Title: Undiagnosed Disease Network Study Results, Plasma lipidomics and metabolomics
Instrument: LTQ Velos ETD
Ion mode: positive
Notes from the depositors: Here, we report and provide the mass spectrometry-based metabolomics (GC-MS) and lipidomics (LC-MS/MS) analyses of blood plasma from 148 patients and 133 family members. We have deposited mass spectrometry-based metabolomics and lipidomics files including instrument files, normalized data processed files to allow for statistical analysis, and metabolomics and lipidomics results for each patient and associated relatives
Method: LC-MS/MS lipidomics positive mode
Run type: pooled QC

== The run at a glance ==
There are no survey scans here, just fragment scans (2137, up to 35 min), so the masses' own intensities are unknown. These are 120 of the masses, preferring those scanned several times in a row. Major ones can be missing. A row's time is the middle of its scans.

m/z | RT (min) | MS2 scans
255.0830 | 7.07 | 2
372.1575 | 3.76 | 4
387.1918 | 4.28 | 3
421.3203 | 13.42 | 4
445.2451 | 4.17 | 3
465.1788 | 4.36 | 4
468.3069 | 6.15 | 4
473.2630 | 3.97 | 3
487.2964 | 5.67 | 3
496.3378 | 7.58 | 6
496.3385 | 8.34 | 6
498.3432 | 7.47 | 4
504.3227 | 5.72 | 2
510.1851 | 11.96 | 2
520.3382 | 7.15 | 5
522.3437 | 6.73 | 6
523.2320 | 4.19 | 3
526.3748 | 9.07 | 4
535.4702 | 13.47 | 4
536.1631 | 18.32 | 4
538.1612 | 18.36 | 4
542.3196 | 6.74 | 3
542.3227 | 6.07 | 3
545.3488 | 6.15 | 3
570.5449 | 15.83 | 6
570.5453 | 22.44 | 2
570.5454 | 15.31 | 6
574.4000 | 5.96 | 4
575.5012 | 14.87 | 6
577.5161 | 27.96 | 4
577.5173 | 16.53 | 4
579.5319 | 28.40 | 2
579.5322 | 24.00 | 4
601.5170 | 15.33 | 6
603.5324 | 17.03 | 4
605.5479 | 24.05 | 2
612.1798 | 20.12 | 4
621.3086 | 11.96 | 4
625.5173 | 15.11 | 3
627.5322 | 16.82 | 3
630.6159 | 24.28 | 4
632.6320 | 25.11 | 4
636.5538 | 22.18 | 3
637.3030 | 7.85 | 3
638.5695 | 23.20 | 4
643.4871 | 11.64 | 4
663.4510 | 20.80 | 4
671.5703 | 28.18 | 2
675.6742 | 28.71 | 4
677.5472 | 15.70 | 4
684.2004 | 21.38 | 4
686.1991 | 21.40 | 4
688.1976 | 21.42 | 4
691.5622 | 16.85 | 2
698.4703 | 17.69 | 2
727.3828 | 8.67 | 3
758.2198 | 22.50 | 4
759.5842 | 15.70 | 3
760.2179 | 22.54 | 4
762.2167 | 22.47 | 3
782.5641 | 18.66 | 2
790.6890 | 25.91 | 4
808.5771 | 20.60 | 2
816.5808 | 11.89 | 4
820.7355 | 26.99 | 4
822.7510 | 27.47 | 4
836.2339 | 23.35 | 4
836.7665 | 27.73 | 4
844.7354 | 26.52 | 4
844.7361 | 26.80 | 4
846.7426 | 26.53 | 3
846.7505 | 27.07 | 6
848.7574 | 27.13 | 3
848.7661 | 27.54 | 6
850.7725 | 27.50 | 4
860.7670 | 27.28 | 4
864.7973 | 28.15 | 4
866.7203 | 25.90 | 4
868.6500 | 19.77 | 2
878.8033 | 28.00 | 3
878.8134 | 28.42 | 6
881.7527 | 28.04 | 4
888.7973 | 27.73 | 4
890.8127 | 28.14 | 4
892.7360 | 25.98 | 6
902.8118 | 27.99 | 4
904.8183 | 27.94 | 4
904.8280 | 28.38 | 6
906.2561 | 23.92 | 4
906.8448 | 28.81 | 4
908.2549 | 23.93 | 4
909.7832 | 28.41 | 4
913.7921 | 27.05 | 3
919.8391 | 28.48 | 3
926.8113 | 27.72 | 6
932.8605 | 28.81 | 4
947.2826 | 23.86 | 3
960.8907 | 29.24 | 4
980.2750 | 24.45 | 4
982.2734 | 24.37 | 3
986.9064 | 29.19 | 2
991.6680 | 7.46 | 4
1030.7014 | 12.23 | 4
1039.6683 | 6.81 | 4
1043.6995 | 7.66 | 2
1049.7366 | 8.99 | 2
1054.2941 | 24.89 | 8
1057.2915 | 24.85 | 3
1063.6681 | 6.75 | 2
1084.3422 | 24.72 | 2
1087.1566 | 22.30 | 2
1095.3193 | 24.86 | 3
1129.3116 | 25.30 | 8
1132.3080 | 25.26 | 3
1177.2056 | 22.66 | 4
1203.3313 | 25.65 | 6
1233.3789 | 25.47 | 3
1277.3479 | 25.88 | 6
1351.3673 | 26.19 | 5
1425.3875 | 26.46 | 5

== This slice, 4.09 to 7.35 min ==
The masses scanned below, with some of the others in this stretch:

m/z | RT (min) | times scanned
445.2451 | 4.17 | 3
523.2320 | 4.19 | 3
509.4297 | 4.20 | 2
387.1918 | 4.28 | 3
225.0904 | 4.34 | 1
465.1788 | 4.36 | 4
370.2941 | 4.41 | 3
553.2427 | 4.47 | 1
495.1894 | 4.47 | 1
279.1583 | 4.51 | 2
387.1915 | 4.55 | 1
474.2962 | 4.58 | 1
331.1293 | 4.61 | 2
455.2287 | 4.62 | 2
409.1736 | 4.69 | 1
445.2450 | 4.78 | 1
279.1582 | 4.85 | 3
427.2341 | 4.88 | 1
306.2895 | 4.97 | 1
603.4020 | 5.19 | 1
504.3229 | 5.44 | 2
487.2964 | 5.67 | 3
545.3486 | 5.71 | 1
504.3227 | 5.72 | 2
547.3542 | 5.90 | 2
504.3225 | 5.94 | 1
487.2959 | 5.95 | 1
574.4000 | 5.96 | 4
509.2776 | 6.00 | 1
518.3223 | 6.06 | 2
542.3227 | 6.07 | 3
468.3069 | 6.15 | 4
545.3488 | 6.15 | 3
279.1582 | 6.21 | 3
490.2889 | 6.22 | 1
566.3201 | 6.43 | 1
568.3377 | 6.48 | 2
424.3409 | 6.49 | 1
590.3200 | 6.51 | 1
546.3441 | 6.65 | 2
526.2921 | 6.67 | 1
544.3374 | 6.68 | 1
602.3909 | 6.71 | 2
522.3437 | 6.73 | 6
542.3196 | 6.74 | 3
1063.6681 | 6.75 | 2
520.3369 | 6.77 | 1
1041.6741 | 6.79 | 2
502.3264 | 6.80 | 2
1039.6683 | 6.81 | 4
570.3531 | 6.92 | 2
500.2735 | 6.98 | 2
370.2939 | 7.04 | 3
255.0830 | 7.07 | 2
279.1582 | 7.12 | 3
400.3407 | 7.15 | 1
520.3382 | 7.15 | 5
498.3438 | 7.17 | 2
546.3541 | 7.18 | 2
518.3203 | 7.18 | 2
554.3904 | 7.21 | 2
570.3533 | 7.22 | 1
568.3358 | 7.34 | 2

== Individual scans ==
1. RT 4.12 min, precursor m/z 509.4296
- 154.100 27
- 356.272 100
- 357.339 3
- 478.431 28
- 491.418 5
Tentative formulas, best first: C30H57N2O4+ 0.29.

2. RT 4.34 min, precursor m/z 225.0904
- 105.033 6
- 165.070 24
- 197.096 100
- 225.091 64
Tentatively methyl 2-hydroxy-2,2-diphenylacetate, COC(=O)C(O)(c1ccccc1)c1ccccc1 (C15H14O3, [M+H-H2O]+). Confidence 0.69.
Possible structures for C15H14O3 [M+H-H2O]+ (probability):
- methyl 2-hydroxy-2,2-diphenylacetate, COC(=O)C(O)(c1ccccc1)c1ccccc1 69%
- none of these 31%
Peaks:
- 105.033 = C7H5O+ (loss of C8H8O)
- 165.070 = C13H9+ (loss of C2H4O2)
- 197.096 = C14H13O+ (loss of CO)
- 225.091 = precursor

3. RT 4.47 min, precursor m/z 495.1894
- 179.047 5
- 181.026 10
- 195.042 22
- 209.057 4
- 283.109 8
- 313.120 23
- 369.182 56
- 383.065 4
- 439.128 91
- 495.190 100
Losses from the precursor: C4H8 to 439.128. Tentative formulas, best first: C21H37O9P2+ 0.63. If right, neutral C21H36O9P2, [M+H]+. Under C21H37O9P2+: assigned ions: 439.128 C17H29O9P2+, 383.065 C13H21O9P2+, 369.182 C19H30O5P+, 313.120 C15H22O5P+, 283.109 C14H20O4P+, 209.057 C7H14O5P+, 195.042 C6H12O5P+, 181.026 C5H10O5P+, 179.047 C6H12O4P+.

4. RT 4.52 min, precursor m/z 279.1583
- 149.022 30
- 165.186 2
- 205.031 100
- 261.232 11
Composition C16H23O4+; not identified further. A better scan would help confirm this. Some main peaks are unassigned, so the spectrum may be mixed.

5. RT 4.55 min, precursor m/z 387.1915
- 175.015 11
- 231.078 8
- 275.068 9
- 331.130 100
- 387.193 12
Losses from the precursor: C4H8 to 331.130. Tentative formulas, best first: C19H32O6P+ 0.56; C24H28NaO3+ 0.09. If right, neutral C19H31O6P, [M+H]+. Under C19H32O6P+: peaks explained: 331.130 C15H24O6P+, 275.068 C11H16O6P+, 231.078 C10H16O4P+, 175.015 C6H8O4P+.

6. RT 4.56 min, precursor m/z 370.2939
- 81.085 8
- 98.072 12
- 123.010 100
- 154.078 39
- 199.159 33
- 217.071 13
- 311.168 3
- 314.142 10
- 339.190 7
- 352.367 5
Best ion formula, uncertain: C21H40NO4+. A better scan would help confirm this. Some main peaks are unassigned, so the spectrum may be mixed.

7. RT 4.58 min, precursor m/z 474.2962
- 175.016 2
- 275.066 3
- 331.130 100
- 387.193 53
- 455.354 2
Tentative formulas, best first: C24H45NO6P+ 0.46.

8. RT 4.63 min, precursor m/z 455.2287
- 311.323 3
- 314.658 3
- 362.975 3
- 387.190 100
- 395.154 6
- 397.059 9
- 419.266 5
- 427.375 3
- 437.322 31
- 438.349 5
Best ion formula, uncertain: C25H27N8O+. A better scan would help confirm this.

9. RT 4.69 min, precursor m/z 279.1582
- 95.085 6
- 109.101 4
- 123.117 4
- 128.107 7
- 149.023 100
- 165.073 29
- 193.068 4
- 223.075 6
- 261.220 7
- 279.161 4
C16H23O4+; most likely C16H22O4 as [M+H]+. No structure assigned. Confidence 0.96. Class: Benzene and substituted derivatives.
Possible structures for C16H22O4 [M+H]+ (probability):
- Dibutyl phthalate, CCCCOC(=O)c1ccccc1C(=O)OCCCC 26%
- Diisobutyl phthalate, CC(C)COC(=O)c1ccccc1C(=O)OCC(C)C 11%
- Octyl hydrogen phthalate, CCCCCCCCOC(=O)c1ccccc1C(=O)O 5%
- di-sec-butyl phthalate, CCC(C)OC(=O)c1ccccc1C(=O)OC(C)CC 5%
- MEHP, CCCCC(CC)COC(=O)c1ccccc1C(=O)O 5%
- none of these 48%
Peaks:
- 95.085 = C7H11+ (loss of C9H12O4)
- 149.023 = C8H5O3+ (loss of C8H18O)
- 279.161 = precursor

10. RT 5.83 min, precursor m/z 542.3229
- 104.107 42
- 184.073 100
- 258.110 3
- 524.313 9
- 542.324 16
Level 3: LPC 20:5 | C28H48NO7P | [M+H]+.
Peaks:
- 104.107 = C5H14NO+
- 184.073 = C5H15NO4P+
- 524.313 = C28H47NO6P+ (loss of H2O)
- 542.324 = precursor

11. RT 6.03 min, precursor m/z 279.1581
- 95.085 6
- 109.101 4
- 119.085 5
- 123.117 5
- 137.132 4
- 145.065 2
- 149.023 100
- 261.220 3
C16H22O4, [M+H]+: Dibutyl phthalate or an isomer (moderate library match). CCCCOC(=O)c1ccccc1C(=O)OCCCC. (Benzenoids / Benzene and substituted derivatives).
Peaks:
- 95.085 = C7H11+ (loss of C9H12O4)
- 109.101 = C8H13+ (loss of C8H10O4)
- 119.085 = C9H11+ (loss of C7H12O4)
- 123.117 = C9H15+ (loss of C7H8O4)
- 137.132 = C10H17+ (loss of C6H6O4)
- 149.023 = C8H5O3+ (loss of C8H18O)

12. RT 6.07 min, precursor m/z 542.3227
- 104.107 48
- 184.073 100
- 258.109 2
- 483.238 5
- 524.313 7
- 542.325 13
Fragments are those of a lysophosphatidylcholine. Mass fits LPC 20:5, C28H48NO7P, as [M+H]+.
Peaks:
- 104.107 = C5H14NO+
- 184.073 = C5H15NO4P+
- 524.313 = C28H47NO6P+ (loss of H2O)
- 542.325 = precursor

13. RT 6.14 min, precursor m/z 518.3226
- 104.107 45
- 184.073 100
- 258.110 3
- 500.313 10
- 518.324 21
lysophosphatidylcholine; LPC 18:3; C26H48NO7P; [M+H]+.
Peaks:
- 104.107 = C5H14NO+
- 184.073 = C5H15NO4P+
- 500.313 = C26H47NO6P+ (loss of H2O)
- 518.324 = precursor

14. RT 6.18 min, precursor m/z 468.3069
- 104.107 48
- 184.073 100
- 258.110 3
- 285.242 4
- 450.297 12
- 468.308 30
Level 3: LPC 14:0 | C22H46NO7P | [M+H]+.
Peaks:
- 104.107 = C5H14NO+
- 184.073 = C5H15NO4P+
- 285.242 = C17H33O3+ (loss of C5H14NO4P)
- 450.297 = C22H45NO6P+ (loss of H2O)
- 468.308 = precursor

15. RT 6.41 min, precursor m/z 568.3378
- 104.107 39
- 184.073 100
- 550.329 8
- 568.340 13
Fragments are those of a lysophosphatidylcholine. Mass fits LPC 22:6, C30H50NO7P, as [M+H]+.
Peaks:
- 104.107 = C5H14NO+
- 184.073 = C5H15NO4P+
- 550.329 = C30H49NO6P+ (loss of H2O)
- 568.340 = precursor

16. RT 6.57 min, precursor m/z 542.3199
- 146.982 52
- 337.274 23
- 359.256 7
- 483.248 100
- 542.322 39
C26H50NNaO7P+; most likely C26H50NO7P as [M+Na]+. No structure assigned. Confidence 0.96. Class: Glycerophospholipids.
Peaks:
- 146.982 = C2H5NaO4P+
- 337.274 = C21H37O3+
- 483.248 = C23H41NaO7P+ (loss of C3H9N)
- 542.322 = precursor

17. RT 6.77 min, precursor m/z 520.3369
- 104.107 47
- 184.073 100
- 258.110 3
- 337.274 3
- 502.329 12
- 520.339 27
Appears at about the same time as scan 16, and together they fit one molecule, C26H50NO7P, as [M+Na]+ there and [M+H]+ here. [M+H]+ of LPC 18:2, C26H50NO7P (rule-based lipid annotation).
Peaks:
- 104.107 = C5H14NO+
- 184.073 = C5H15NO4P+
- 502.329 = C26H49NO6P+ (loss of H2O)
- 520.339 = precursor

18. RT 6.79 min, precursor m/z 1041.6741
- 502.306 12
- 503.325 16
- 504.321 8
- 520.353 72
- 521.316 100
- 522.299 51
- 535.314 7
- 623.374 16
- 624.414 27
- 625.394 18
Best ion formula, uncertain: C52H101N2O14P2+. The selected precursor is its M+2 isotope peak.

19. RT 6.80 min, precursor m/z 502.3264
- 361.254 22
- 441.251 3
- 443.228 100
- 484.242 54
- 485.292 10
Best ion formula, uncertain: C26H49NO6P+. A better scan would help confirm this.

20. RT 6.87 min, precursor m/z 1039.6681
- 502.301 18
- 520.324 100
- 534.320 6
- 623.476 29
Elutes with scan 17, and together they fit one molecule, C26H50NO7P, as [M+H]+ there and [2M+H]+ here. The ion is then C52H101N2O14P2+.

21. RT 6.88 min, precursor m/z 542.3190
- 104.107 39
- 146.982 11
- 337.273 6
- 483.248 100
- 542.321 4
Comes out with scan 17, and the two masses fit one molecule, C26H50NO7P, as [M+H]+ there and [M+Na]+ here. The ion is then C26H50NNaO7P+.
Peaks:
- 104.107 = C5H14NO+
- 146.982 = C2H5NaO4P+
- 337.273 = C21H37O3+
- 483.248 = C23H41NaO7P+ (loss of C3H9N)
- 542.321 = precursor

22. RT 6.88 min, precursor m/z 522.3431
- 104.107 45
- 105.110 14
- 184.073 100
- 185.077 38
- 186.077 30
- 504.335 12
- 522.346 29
Tentatively the lipid LPC 18:2 (C26H50NO7P, [M+H]+). The selected precursor is its M+2 isotope peak. Confidence 0.60.

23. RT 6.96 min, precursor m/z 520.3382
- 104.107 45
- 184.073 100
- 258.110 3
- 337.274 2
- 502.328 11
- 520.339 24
Level 3: LPC 18:2 | C26H50NO7P | [M+H]+.
Peaks:
- 104.107 = C5H14NO+
- 184.073 = C5H15NO4P+
- 502.328 = C26H49NO6P+ (loss of H2O)
- 520.339 = precursor

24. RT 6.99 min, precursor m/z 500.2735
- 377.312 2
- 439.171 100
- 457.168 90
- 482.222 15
Composition C23H44NNaO7P+; not identified further. A better scan would help confirm this. Some main peaks are unassigned, so the spectrum may be mixed.

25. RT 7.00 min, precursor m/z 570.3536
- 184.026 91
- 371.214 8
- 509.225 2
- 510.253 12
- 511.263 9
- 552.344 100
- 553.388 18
Composition C30H53NO7P+; not identified further. A better scan would help confirm this. Some main peaks are unassigned, so the spectrum may be mixed.

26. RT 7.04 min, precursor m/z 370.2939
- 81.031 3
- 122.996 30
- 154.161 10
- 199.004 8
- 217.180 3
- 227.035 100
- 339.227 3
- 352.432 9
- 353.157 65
Best ion formula, uncertain: C21H40NO4+. A better scan would help confirm this. Some main peaks are unassigned, so the spectrum may be mixed.

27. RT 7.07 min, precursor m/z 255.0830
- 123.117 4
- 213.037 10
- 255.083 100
Tentatively 2-Isopropylthioxanthone, CC(C)c1ccc2sc3ccccc3c(=O)c2c1 or a related isomer (C16H14OS, [M+H]+). Confidence 0.68.
Possible structures for C16H14OS [M+H]+ (probability):
- 2-Isopropylthioxanthone, CC(C)c1ccc2sc3ccccc3c(=O)c2c1 37%
- 4-propan-2-ylthioxanthen-9-one, CC(C)c1cccc2c(=O)c3ccccc3sc12 7%
- Isopropylthioxanthone, CC(C)c1cccc2sc3ccccc3c(=O)c12 3%
- none of these 53%
Peaks:
- 213.037 = C13H9OS+ (loss of C3H6)
- 255.083 = precursor

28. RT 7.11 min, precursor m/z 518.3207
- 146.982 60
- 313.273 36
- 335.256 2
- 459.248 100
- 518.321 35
Tentatively the lipid LPC 16:0 (C24H50NO7P, [M+Na]+). Confidence 0.64.
Peaks:
- 146.982 = C2H5NaO4P+
- 313.273 = C19H37O3+
- 459.248 = C21H41NaO7P+ (loss of C3H9N)
- 518.321 = precursor

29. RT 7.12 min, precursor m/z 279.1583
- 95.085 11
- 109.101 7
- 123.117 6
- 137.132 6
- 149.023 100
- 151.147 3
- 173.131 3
Tentatively Dibutyl phthalate, CCCCOC(=O)c1ccccc1C(=O)OCCCC or a related isomer (C16H22O4, [M+H]+). Confidence 0.51. Class: Benzene and substituted derivatives.
Peaks:
- 95.085 = C7H11+ (loss of C9H12O4)
- 109.101 = C8H13+ (loss of C8H10O4)
- 123.117 = C9H15+ (loss of C7H8O4)
- 137.132 = C10H17+ (loss of C6H6O4)
- 149.023 = C8H5O3+ (loss of C8H18O)

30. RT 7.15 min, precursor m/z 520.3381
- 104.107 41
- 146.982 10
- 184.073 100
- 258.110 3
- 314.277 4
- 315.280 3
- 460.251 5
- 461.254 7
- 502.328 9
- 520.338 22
C26H51NO7P+; most likely C26H50NO7P as [M+H]+. No structure assigned. Confidence 0.95. Class: Glycerophospholipids.
Peaks:
- 104.107 = C5H14NO+
- 184.073 = C5H15NO4P+
- 502.328 = C26H49NO6P+ (loss of H2O)
- 520.338 = precursor

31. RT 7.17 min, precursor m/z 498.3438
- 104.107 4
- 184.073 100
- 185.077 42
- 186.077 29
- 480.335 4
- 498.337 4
Best ion formula, uncertain: C24H51NO7P+. The selected precursor is its M+2 isotope peak. Confidence 0.81.

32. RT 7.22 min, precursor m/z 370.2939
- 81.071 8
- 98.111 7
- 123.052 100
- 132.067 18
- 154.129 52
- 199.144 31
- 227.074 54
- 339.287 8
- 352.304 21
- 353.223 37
Best ion formula, uncertain: C21H40NO4+. Some main peaks are unassigned, so the spectrum may be mixed.

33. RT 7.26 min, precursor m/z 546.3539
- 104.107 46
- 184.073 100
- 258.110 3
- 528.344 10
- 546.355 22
Lipid: LPC 20:3 (C28H52NO7P, [M+H]+). Double-bond position and branching are not determined.
Peaks:
- 104.107 = C5H14NO+
- 184.073 = C5H15NO4P+
- 528.344 = C28H51NO6P+ (loss of H2O)
- 546.355 = precursor

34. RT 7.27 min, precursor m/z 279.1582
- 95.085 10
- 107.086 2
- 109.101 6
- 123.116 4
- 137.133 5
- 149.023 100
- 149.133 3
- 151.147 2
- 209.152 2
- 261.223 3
Tentatively Dibutyl phthalate, CCCCOC(=O)c1ccccc1C(=O)OCCCC or a related isomer (C16H22O4, [M+H]+). Confidence 0.50. Class: Benzene and substituted derivatives.
Peaks:
- 95.085 = C7H11+ (loss of C9H12O4)
- 109.101 = C8H13+ (loss of C8H10O4)
- 137.133 = C10H17+ (loss of C6H6O4)
- 149.023 = C8H5O3+ (loss of C8H18O)

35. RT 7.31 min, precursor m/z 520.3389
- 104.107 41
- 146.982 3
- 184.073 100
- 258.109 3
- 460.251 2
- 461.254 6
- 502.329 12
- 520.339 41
C26H51NO7P+; most likely C26H50NO7P as [M+H]+. No structure assigned. Confidence 0.96. Class: Glycerophospholipids.
Peaks:
- 104.107 = C5H14NO+
- 184.073 = C5H15NO4P+
- 502.329 = C26H49NO6P+ (loss of H2O)
- 520.339 = precursor

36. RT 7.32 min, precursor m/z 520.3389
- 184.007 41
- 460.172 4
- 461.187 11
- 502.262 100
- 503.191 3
Composition C26H51NO7P+; not identified further. A better scan would help confirm this. Some main peaks are unassigned, so the spectrum may be mixed.

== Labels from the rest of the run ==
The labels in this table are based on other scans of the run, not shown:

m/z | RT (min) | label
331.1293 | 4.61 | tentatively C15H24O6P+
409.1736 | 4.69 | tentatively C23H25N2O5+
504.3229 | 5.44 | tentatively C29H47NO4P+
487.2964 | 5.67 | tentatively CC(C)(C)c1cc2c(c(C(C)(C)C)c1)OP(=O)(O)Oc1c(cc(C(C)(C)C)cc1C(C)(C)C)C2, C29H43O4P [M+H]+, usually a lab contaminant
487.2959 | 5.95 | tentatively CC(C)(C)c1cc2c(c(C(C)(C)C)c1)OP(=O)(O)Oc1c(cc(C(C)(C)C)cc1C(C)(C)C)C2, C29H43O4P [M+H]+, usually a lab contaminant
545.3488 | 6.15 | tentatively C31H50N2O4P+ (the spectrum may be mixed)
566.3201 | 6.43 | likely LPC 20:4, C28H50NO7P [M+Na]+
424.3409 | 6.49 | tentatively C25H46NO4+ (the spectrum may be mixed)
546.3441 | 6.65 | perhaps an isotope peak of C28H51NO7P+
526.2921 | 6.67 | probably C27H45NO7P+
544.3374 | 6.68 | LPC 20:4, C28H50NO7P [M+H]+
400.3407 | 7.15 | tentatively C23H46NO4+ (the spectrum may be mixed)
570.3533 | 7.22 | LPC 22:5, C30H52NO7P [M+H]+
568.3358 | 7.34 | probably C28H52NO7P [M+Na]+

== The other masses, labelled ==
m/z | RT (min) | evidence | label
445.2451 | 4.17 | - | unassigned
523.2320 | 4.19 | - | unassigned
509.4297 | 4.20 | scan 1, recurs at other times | unassigned (perhaps background, or a peak's tail)
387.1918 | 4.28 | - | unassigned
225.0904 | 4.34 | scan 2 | tentatively methyl 2-hydroxy-2,2-diphenylacetate, C15H14O3 [M+H-H2O]+
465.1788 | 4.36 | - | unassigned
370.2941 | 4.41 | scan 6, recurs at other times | tentatively C21H40NO4+ (the spectrum may be mixed) (perhaps background, or a peak's tail)
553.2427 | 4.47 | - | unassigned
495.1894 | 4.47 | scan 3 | unassigned
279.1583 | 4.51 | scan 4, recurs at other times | probably C16H23O4+ (the spectrum may be mixed) (perhaps background, or a peak's tail)
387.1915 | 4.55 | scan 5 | unassigned
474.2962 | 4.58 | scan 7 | unassigned
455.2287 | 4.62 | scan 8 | tentatively C25H27N8O+
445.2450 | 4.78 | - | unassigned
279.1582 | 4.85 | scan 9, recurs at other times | probably C16H22O4 [M+H]+ (perhaps background, or a peak's tail)
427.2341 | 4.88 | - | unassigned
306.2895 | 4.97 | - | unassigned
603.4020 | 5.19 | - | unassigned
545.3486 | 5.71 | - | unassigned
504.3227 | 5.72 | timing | probably [M+NH4]+ of the molecule that gives 487.2964 (C29H43O4P), usually a lab contaminant
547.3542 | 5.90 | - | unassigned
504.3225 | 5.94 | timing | probably [M+NH4]+ of the molecule that gives 487.2959 (C29H43O4P), usually a lab contaminant
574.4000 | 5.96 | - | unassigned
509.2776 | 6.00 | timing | probably [M+Na]+ of the molecule that gives 487.2959 (C29H43O4P), usually a lab contaminant
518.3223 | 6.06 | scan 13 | LPC 18:3, C26H48NO7P [M+H]+
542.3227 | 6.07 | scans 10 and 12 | LPC 20:5, C28H48NO7P [M+H]+
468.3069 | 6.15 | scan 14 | LPC 14:0, C22H46NO7P [M+H]+
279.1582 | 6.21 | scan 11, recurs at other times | tentatively Dibutyl phthalate or an isomer, C16H22O4 [M+H]+, usually a lab contaminant (perhaps background, or a peak's tail)
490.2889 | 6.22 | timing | probably [M+Na]+ of the molecule that gives 468.3069 (LPC 14:0)
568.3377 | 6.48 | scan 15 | LPC 22:6, C30H50NO7P [M+H]+
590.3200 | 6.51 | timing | probably [M+Na]+ of the molecule that gives 568.3377 (LPC 22:6)
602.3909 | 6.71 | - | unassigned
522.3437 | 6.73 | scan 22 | perhaps an isotope peak of C26H51NO7P+
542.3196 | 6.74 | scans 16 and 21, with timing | probably [M+Na]+ of the molecule that gives 520.3369 (LPC 18:2)
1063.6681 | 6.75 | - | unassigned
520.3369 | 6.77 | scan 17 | LPC 18:2, C26H50NO7P [M+H]+
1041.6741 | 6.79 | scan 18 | perhaps an isotope peak of C52H101N2O14P2+
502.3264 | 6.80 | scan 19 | tentatively C26H49NO6P+
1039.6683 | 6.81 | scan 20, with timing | probably [2M+H]+ of the molecule that gives 520.3369 (LPC 18:2)
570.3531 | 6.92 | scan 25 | probably C30H53NO7P+ (the spectrum may be mixed)
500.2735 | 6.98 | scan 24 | probably C23H44NNaO7P+ (the spectrum may be mixed)
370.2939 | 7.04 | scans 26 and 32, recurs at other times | tentatively C21H40NO4+ (the spectrum may be mixed) (perhaps background, or a peak's tail)
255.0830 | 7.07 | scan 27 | tentatively 2-Isopropylthioxanthone or an isomer, C16H14OS [M+H]+, usually a lab contaminant
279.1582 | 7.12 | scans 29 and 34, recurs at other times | tentatively Dibutyl phthalate or an isomer, C16H22O4 [M+H]+, usually a lab contaminant (perhaps background, or a peak's tail)
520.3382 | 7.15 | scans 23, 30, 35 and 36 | LPC 18:2, C26H50NO7P [M+H]+
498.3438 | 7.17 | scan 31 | perhaps an isotope peak of C24H51NO7P+
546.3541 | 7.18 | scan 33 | LPC 20:3, C28H52NO7P [M+H]+
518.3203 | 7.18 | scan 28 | tentatively LPC 16:0, C24H50NO7P [M+Na]+
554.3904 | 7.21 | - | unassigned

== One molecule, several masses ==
- At 5.67 min, 2 masses probably come from one molecule, tentatively CC(C)(C)c1cc2c(c(C(C)(C)C)c1)OP(=O)(O)Oc1c(cc(C(C)(C)C)cc1C(C)(C)C)C2 (C29H43O4P), usually a lab contaminant: 487.2964 [M+H]+ and 504.3227 [M+NH4]+.
- At 5.95 min, 3 masses probably come from one molecule, tentatively CC(C)(C)c1cc2c(c(C(C)(C)C)c1)OP(=O)(O)Oc1c(cc(C(C)(C)C)cc1C(C)(C)C)C2 (C29H43O4P), usually a lab contaminant: 487.2959 [M+H]+, 509.2776 [M+Na]+ and 504.3225 [M+NH4]+.
- At 6.15 min, 2 masses probably come from one molecule, LPC 14:0 (C22H46NO7P): 468.3069 [M+H]+ and 490.2889 [M+Na]+.
- At 6.48 min, 2 masses probably come from one molecule, LPC 22:6 (C30H50NO7P): 568.3377 [M+H]+ and 590.3200 [M+Na]+.
- At 6.77 min, 3 masses probably come from one molecule, LPC 18:2 (C26H50NO7P): 520.3369 [M+H]+, 542.3196 [M+Na]+ and 1039.6683 [2M+H]+.